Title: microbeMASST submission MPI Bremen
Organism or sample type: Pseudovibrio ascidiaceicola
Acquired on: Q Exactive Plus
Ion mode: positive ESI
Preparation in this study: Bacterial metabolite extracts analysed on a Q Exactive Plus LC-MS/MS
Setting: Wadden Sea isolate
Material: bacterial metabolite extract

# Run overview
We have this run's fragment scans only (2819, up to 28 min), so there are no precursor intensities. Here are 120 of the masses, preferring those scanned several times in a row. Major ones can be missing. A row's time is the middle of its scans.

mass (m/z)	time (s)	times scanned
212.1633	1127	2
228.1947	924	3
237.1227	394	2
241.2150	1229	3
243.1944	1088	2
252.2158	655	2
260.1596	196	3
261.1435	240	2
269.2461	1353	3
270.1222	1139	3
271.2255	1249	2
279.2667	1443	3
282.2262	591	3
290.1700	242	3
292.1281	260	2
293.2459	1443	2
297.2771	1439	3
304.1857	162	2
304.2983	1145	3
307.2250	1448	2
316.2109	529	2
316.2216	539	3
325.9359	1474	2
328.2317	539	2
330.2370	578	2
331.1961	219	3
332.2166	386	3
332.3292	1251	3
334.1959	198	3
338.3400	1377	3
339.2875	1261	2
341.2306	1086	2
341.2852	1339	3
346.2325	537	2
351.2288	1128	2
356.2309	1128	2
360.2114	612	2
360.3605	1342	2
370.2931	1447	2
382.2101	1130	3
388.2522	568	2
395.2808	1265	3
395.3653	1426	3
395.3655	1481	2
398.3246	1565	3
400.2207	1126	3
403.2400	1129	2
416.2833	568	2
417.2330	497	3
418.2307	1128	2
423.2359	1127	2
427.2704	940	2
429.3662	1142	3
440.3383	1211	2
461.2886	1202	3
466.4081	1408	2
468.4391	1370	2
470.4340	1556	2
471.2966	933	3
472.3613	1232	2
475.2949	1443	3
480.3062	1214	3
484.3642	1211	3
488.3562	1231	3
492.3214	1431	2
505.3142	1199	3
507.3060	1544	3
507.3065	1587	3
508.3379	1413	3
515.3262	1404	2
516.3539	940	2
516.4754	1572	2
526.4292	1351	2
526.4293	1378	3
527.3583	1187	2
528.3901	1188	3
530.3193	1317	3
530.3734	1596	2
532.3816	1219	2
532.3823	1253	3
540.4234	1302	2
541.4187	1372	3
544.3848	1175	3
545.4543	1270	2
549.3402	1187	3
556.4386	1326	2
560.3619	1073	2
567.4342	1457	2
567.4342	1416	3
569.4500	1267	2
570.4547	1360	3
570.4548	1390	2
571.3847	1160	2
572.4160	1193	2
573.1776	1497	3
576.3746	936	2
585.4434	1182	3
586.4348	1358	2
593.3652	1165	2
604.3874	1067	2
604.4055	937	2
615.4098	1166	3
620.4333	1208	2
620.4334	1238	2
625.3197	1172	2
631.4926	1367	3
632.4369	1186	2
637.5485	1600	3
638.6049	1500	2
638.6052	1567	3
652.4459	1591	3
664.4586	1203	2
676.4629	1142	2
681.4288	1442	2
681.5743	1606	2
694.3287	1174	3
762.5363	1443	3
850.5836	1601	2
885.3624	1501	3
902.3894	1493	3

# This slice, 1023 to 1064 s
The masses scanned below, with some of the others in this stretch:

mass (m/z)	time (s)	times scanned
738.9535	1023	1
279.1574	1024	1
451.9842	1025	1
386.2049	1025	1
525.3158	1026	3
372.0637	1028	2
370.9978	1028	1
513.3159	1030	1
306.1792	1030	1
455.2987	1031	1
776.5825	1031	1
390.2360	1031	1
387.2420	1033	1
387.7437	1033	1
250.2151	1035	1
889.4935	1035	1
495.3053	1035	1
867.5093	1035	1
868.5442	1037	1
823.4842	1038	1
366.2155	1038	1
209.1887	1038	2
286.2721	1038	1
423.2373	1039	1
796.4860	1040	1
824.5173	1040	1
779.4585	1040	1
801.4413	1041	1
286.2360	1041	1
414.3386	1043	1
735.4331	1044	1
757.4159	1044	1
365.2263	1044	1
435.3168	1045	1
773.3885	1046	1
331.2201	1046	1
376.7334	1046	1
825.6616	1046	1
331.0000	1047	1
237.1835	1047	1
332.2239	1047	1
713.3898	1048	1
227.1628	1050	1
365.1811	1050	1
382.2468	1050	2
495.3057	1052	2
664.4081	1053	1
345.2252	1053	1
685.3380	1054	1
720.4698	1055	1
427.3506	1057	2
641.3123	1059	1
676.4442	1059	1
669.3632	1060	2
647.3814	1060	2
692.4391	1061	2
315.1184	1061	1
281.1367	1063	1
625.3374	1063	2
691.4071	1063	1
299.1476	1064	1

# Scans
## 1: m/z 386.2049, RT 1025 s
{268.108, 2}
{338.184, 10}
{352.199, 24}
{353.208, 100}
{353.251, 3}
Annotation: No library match. Tentative formulas, best first: C17H34NNaO5P+ 0.09.

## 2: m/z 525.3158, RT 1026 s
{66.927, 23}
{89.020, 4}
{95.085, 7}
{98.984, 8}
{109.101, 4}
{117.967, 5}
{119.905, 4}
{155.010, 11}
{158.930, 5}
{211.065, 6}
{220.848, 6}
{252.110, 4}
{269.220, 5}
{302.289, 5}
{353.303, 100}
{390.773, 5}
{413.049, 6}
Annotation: A weak lead: LPG 19:1, C25H49O9P, [M+H]+.
Peaks:
- 353.303: C22H41O3+
- 155.010: C3H8O5P+
- 109.101: C8H13+
- 98.984: H4O4P+
- 95.085: C7H11+

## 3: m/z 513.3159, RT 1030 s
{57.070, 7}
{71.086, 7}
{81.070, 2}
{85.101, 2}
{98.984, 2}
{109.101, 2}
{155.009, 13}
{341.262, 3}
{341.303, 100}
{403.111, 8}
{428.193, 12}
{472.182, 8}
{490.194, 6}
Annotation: Likely the lipid LPG 18:0 (C24H49O9P, [M+H]+).
Peaks:
- 341.303: C21H41O3+
- 155.009: C3H8O5P+
- 71.086: C5H11+
- 57.070: C4H9+

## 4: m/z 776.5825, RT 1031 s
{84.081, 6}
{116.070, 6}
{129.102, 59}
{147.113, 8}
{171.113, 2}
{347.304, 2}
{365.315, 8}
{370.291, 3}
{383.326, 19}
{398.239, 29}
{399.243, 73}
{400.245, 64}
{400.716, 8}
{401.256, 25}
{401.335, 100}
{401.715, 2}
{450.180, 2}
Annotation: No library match. No confident formula. Low-mass fragments fit 147.113 C6H15N2O2+, 129.102 C6H13N2O+, 116.070 C5H10NO2+, 84.081 C5H10N+.

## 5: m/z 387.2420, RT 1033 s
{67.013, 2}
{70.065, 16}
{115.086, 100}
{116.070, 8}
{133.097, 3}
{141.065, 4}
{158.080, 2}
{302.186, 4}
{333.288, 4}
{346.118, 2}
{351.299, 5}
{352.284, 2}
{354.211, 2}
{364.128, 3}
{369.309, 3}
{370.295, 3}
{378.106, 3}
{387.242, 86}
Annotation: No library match. No confident formula. Low-mass fragments fit 116.070 C5H10NO2+, 115.086 C5H11N2O+, 70.065 C4H8N+. Possible markers: 70.065 (proline immonium).

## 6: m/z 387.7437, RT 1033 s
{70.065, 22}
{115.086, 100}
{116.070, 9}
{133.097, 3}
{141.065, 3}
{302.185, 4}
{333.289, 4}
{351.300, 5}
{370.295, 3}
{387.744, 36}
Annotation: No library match. No confident formula. Low-mass fragments fit 116.070 C5H10NO2+, 115.086 C5H11N2O+, 70.065 C4H8N+. Possible markers: 70.065 (proline immonium).

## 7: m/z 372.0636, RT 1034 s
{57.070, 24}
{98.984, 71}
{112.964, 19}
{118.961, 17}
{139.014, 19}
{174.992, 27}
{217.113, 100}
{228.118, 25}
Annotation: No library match. No confident formula. Low-mass fragments fit 139.014 C5H3N2O3+, 57.070 C4H9+.

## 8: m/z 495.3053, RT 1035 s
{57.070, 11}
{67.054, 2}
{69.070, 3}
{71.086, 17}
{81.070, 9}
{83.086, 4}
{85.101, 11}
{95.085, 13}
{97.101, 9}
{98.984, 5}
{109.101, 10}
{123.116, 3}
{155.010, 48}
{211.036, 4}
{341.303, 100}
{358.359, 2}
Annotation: Composition C24H48O8P+; not identified further. Class: Glycerophospholipids.
Peaks:
- 341.303: C21H41O3+
- 155.010: C3H8O5P+
- 109.101: C8H13+
- 98.984: H4O4P+
- 97.101: C7H13+
- 95.085: C7H11+
- 85.101: C6H13+
- 81.070: C6H9+
- 71.086: C5H11+
- 57.070: C4H9+

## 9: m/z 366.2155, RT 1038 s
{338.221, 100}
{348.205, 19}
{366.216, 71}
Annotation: Likely formula C22H27N3O2 ([M+H]+, ion C22H28N3O2+).
Structure candidates for C22H27N3O2 [M+H]+, most likely first:
- CNC1=NCC#CC2CC(C)C34CCC(C(=O)[O-])=C3CC2C42CCC=[N+]1C2, p=0.26
- CNC1=NCC#CC2CC(C)C34CCC(C(=O)O)=C3CC2C42CC=CN1C2, p=0.04
- not listed, p=0.70
Peaks:
- 366.216: precursor
- 338.221: C21H28N3O+ (loss of CO)

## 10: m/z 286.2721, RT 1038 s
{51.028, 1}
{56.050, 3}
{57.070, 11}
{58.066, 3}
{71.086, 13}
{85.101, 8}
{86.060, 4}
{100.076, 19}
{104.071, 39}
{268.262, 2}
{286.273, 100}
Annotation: Likely formula C17H35NO2 ([M+H]+, ion C17H36NO2+).
Structure candidates for C17H35NO2 [M+H]+, most likely first:
- 4-oxido-4-tridecylmorpholin-4-ium, CCCCCCCCCCCCC[N+]1([O-])CCOCC1, p=0.10
- not listed, p=0.90
Peaks:
- 286.273: precursor
- 268.262: C17H34NO+ (loss of H2O)
- 104.071: C4H10NO2+
- 100.076: C5H10NO+
- 86.060: C4H8NO+
- 85.101: C6H13+
- 71.086: C5H11+
- 58.066: C3H8N+
- 57.070: C4H9+
- 56.050: C3H6N+

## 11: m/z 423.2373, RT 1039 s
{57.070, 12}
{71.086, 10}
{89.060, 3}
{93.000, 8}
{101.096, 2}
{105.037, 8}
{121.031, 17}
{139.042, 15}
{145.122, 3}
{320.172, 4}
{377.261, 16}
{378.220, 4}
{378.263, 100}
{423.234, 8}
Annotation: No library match. No confident formula. Low-mass fragments fit 71.086 C5H11+, 57.070 C4H9+.

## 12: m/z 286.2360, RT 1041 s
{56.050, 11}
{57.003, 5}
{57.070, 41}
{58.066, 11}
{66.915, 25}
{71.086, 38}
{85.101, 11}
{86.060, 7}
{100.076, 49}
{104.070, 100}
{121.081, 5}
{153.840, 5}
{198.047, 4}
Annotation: Likely formula C16H31NO3 ([M+H]+, ion C16H32NO3+).
Peaks:
- 104.070: C4H10NO2+
- 100.076: C5H10NO+
- 86.060: C4H8NO+
- 85.101: C6H13+
- 71.086: C5H11+
- 58.066: C3H8N+
- 57.070: C4H9+
- 56.050: C3H6N+

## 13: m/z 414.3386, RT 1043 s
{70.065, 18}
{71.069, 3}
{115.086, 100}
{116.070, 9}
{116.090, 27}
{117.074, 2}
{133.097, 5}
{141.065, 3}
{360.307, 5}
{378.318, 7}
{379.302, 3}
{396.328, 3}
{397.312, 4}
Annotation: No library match. No confident formula. Low-mass fragments fit 133.097 C5H13N2O2+, 116.070 C5H10NO2+, 115.086 C5H11N2O+, 70.065 C4H8N+. Possible markers: 70.065 (proline immonium).

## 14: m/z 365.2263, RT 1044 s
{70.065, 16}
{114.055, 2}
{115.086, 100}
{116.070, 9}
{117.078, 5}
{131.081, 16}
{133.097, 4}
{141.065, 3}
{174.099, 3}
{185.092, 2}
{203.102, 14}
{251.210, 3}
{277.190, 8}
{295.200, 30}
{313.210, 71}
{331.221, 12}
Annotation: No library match. Tentative formulas, best first: C16H33N2O7+ 0.52. If C16H33N2O7+: peaks explained: 203.102 C8H15N2O4+, 131.081 C5H11N2O2+, 116.070 C5H10NO2+, 115.086 C5H11N2O+, 70.065 C4H8N+.

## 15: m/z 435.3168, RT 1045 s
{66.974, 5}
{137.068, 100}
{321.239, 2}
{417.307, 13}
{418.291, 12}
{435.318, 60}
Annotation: Likely formula C23H44N2O4 ([M+Na]+, ion C23H44N2NaO4+). Class: Carboxylic acids and derivatives.
Peaks:
- 435.318: precursor
- 418.291: C23H41NNaO4+ (loss of NH3)
- 417.307: C23H42N2NaO3+ (loss of H2O)
- 137.068: C5H10N2NaO+

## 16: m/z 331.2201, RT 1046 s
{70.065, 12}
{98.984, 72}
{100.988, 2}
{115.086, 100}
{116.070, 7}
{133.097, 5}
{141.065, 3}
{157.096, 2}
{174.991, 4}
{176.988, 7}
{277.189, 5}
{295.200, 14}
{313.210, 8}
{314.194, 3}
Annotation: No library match. No confident formula. Neutral losses: 2 H2O to 295.200. Low-mass fragments fit 116.070 C5H10NO2+, 115.086 C5H11N2O+, 70.065 C4H8N+.

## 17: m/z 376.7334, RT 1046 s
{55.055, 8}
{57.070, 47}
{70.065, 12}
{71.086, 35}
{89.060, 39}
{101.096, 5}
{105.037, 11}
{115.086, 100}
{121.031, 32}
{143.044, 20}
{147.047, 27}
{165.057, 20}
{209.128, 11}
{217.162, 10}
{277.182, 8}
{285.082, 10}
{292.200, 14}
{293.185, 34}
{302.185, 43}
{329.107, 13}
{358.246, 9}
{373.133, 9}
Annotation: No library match. No confident formula. Low-mass fragments fit 143.044 C5H7N2O3+, 115.086 C5H11N2O+, 89.060 C4H9O2+, 71.086 C5H11+, 70.065 C4H8N+, 57.070 C4H9+, 55.055 C4H7+. Possible markers: 89.060 (polyethylene glycol unit).

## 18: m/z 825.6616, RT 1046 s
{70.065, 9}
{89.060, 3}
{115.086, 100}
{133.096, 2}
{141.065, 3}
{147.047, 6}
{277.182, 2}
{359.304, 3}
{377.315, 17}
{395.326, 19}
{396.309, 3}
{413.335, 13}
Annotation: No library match. No confident formula. Low-mass fragments fit 115.086 C5H11N2O+, 70.065 C4H8N+.

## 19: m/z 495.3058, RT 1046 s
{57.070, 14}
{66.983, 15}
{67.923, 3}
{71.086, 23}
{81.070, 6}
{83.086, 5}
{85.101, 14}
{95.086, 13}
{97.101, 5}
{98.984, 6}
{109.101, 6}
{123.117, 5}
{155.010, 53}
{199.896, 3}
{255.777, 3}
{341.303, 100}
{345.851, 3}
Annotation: Composition C24H48O8P+; not identified further. Class: Glycerophospholipids.
Peaks:
- 341.303: C21H41O3+
- 155.010: C3H8O5P+
- 123.117: C9H15+
- 109.101: C8H13+
- 98.984: H4O4P+
- 97.101: C7H13+
- 95.086: C7H11+
- 85.101: C6H13+
- 83.086: C6H11+
- 81.070: C6H9+
- 71.086: C5H11+
- 57.070: C4H9+

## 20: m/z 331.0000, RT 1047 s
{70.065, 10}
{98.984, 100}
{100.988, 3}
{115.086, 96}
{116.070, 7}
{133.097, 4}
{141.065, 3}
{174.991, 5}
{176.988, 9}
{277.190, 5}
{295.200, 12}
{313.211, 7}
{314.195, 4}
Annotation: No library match. No confident formula. Low-mass fragments fit 116.070 C5H10NO2+, 115.086 C5H11N2O+, 70.065 C4H8N+.

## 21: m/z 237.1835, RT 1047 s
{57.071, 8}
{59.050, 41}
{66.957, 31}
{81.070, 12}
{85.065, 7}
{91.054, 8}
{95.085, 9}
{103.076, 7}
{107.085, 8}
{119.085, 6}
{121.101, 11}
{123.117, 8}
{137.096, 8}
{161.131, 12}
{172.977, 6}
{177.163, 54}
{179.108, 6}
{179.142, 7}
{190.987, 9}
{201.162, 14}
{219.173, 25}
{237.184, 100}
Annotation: Likely formula C15H24O2 ([M+H]+, ion C15H25O2+).
Structure candidates for C15H24O2 [M+H]+, most likely first:
- CC1(C)CCCC2(C)C3CC(=O)OC3CCC12, p=0.07
- 2-(2-adamantyl)propan-2-yl acetate, CC(=O)OC(C)(C)C1C2CC3CC(C2)CC1C3, p=0.05
- not listed, p=0.88
Peaks:
- 237.184: precursor
- 219.173: C15H23O+ (loss of H2O)
- 179.142: C12H19O+ (loss of C3H6O)
- 177.163: C13H21+ (loss of C2H4O2)
- 161.131: C12H17+ (loss of C3H8O2)
- 137.096: C9H13O+
- 123.117: C9H15+
- 121.101: C9H13+
- 119.085: C9H11+
- 107.085: C8H11+
- 103.076: C5H11O2+
- 95.085: C7H11+
- 91.054: C7H7+
- 85.065: C5H9O+
- 81.070: C6H9+
- 59.050: C3H7O+
- 57.071: C4H9+

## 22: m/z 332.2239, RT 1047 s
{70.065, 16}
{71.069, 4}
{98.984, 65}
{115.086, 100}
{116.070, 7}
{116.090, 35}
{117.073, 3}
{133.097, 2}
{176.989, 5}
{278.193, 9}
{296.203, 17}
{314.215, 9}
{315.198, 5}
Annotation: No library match. No confident formula. Neutral losses: 2 H2O to 296.203. Low-mass fragments fit 116.070 C5H10NO2+, 115.086 C5H11N2O+, 70.065 C4H8N+. Possible markers: 70.065 (proline immonium).

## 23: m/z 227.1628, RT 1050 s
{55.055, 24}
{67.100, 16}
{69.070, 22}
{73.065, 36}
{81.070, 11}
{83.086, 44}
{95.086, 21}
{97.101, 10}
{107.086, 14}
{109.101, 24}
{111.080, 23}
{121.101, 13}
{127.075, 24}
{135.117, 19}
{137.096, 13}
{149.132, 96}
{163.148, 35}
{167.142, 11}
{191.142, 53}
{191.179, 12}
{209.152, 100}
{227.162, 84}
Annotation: Composition C13H23O3+; not identified further.
Peaks:
- 227.162: precursor
- 209.152: C13H21O2+ (loss of H2O)
- 191.142: C13H19O+ (loss of 2 H2O)
- 167.142: C11H19O+ (loss of C2H4O2)
- 163.148: C12H19+ (loss of CH2O2 + H2O)
- 149.132: C11H17+ (loss of C2H6O3)
- 137.096: C9H13O+ (loss of C4H10O2)
- 135.117: C10H15+ (loss of C3H8O3)
- 127.075: C7H11O2+
- 121.101: C9H13+
- 111.080: C7H11O+
- 109.101: C8H13+
- 107.086: C8H11+
- 97.101: C7H13+
- 95.086: C7H11+
- 83.086: C6H11+
- 81.070: C6H9+
- 73.065: C4H9O+
- 69.070: C5H9+
- 55.055: C4H7+

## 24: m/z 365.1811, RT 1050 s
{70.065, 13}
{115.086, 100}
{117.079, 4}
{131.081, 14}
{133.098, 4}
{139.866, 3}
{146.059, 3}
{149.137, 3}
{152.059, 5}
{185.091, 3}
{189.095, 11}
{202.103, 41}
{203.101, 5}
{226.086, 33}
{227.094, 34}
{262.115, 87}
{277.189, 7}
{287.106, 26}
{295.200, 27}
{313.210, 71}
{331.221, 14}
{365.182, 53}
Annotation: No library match. No confident formula. Low-mass fragments fit 131.081 C5H11N2O2+, 115.086 C5H11N2O+, 70.065 C4H8N+.

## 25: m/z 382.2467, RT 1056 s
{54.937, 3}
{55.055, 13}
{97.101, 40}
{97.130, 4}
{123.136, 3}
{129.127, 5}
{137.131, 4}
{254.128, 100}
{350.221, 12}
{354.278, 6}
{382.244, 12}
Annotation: Best ion formula, uncertain: C23H32N3O2+.
Peaks:
- 382.244: precursor
- 350.221: C22H28N3O+ (loss of CH4O)
- 254.128: C15H16N3O+
- 129.127: C8H17O+
- 97.101: C7H13+
- 55.055: C4H7+

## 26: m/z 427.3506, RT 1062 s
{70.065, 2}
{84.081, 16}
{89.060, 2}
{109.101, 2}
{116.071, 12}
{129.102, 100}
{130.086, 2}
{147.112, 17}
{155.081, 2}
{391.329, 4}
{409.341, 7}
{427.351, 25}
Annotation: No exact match. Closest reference: 3-hydroxytetradecanoyl lysine, CCCCCCCCCCCC(O)CC(=O)NC(CCCCN)C(=O)O ([M+H]+ 373.3061), shifted by +54.0470 (+C4H6). 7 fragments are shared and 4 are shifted. Formula C24H46N2O4, [M+H]+. The link is tentative.
Peaks:
- 427.351: precursor
- 409.341: C24H45N2O3+ (loss of H2O)
- 155.081: C7H11N2O2+
- 147.112: C6H15N2O2+
- 130.086: C6H12NO2+
- 129.102: C6H13N2O+
- 109.101: C8H13+
- 84.081: C5H10N+

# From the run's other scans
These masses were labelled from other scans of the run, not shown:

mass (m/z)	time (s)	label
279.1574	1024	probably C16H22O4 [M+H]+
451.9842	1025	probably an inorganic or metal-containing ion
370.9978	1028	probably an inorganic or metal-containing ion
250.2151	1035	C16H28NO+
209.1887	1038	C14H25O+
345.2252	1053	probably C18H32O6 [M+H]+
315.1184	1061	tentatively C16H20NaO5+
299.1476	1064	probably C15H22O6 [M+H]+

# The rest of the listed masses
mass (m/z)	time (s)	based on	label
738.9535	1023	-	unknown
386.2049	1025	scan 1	unknown
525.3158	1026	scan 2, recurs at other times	tentatively LPG 19:1, C25H49O9P [M+H]+ (perhaps background, or a peak's tail)
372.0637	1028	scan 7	unknown
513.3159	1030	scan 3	likely LPG 18:0, C24H49O9P [M+H]+
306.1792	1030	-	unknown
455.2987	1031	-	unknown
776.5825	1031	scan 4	unknown
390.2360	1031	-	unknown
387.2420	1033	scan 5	unknown
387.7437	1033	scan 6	unknown
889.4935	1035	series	probably an ethoxylated polymer, in a series 44.026 Da apart in neutral mass
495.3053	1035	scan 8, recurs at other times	C24H48O8P+ (perhaps background, or a peak's tail)
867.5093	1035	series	probably an ethoxylated polymer, in a series 44.026 Da apart in neutral mass
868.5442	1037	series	probably an ethoxylated polymer, in a series 44.026 Da apart in neutral mass
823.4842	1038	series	probably an ethoxylated polymer, in a series 44.026 Da apart in neutral mass
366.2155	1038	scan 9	probably C22H27N3O2 [M+H]+
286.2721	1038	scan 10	probably C17H35NO2 [M+H]+
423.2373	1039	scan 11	unknown
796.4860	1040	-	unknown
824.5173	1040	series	probably an ethoxylated polymer, in a series 44.026 Da apart in neutral mass
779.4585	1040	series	probably an ethoxylated polymer, in a series 44.026 Da apart in neutral mass
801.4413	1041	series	probably an ethoxylated polymer, in a series 44.026 Da apart in neutral mass
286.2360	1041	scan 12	probably C16H31NO3 [M+H]+
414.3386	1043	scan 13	unknown
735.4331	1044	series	probably an ethoxylated polymer, in a series 44.026 Da apart in neutral mass
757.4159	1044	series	probably an ethoxylated polymer, in a series 44.026 Da apart in neutral mass
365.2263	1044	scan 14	unknown
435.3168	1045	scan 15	probably C23H44N2O4 [M+Na]+
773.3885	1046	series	probably an ethoxylated polymer, in a series 44.026 Da apart in neutral mass
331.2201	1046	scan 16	unknown
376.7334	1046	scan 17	unknown
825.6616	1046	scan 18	unknown
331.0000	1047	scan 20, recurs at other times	unknown (perhaps background, or a peak's tail)
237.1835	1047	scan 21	probably C15H24O2 [M+H]+
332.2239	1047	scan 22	unknown
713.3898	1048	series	probably an ethoxylated polymer, in a series 44.026 Da apart in neutral mass
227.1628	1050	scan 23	C13H23O3+
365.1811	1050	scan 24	unknown
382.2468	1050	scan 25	tentatively C23H32N3O2+
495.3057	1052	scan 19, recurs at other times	C24H48O8P+ (perhaps background, or a peak's tail)
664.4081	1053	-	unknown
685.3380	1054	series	probably an ethoxylated polymer, in a series 44.026 Da apart in neutral mass
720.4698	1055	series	probably an ethoxylated polymer, in a series 44.026 Da apart in neutral mass
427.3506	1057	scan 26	probably C24H46N2O4 [M+H]+
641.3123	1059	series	probably an ethoxylated polymer, in a series 44.026 Da apart in neutral mass
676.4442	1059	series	probably an ethoxylated polymer, in a series 44.026 Da apart in neutral mass
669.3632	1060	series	probably an ethoxylated polymer, in a series 44.026 Da apart in neutral mass
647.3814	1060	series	probably an ethoxylated polymer, in a series 44.026 Da apart in neutral mass
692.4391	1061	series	probably an ethoxylated polymer, in a series 44.026 Da apart in neutral mass
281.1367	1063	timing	probably [M+H-H2O]+ of the molecule that gives 299.1476 (C15H22O6)
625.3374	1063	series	probably an ethoxylated polymer, in a series 44.026 Da apart in neutral mass
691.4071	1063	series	probably an ethoxylated polymer, in a series 44.026 Da apart in neutral mass

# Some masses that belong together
- At 1064 s, 2 masses probably come from one molecule, C15H22O6: 299.1476 [M+H]+ and 281.1367 [M+H-H2O]+.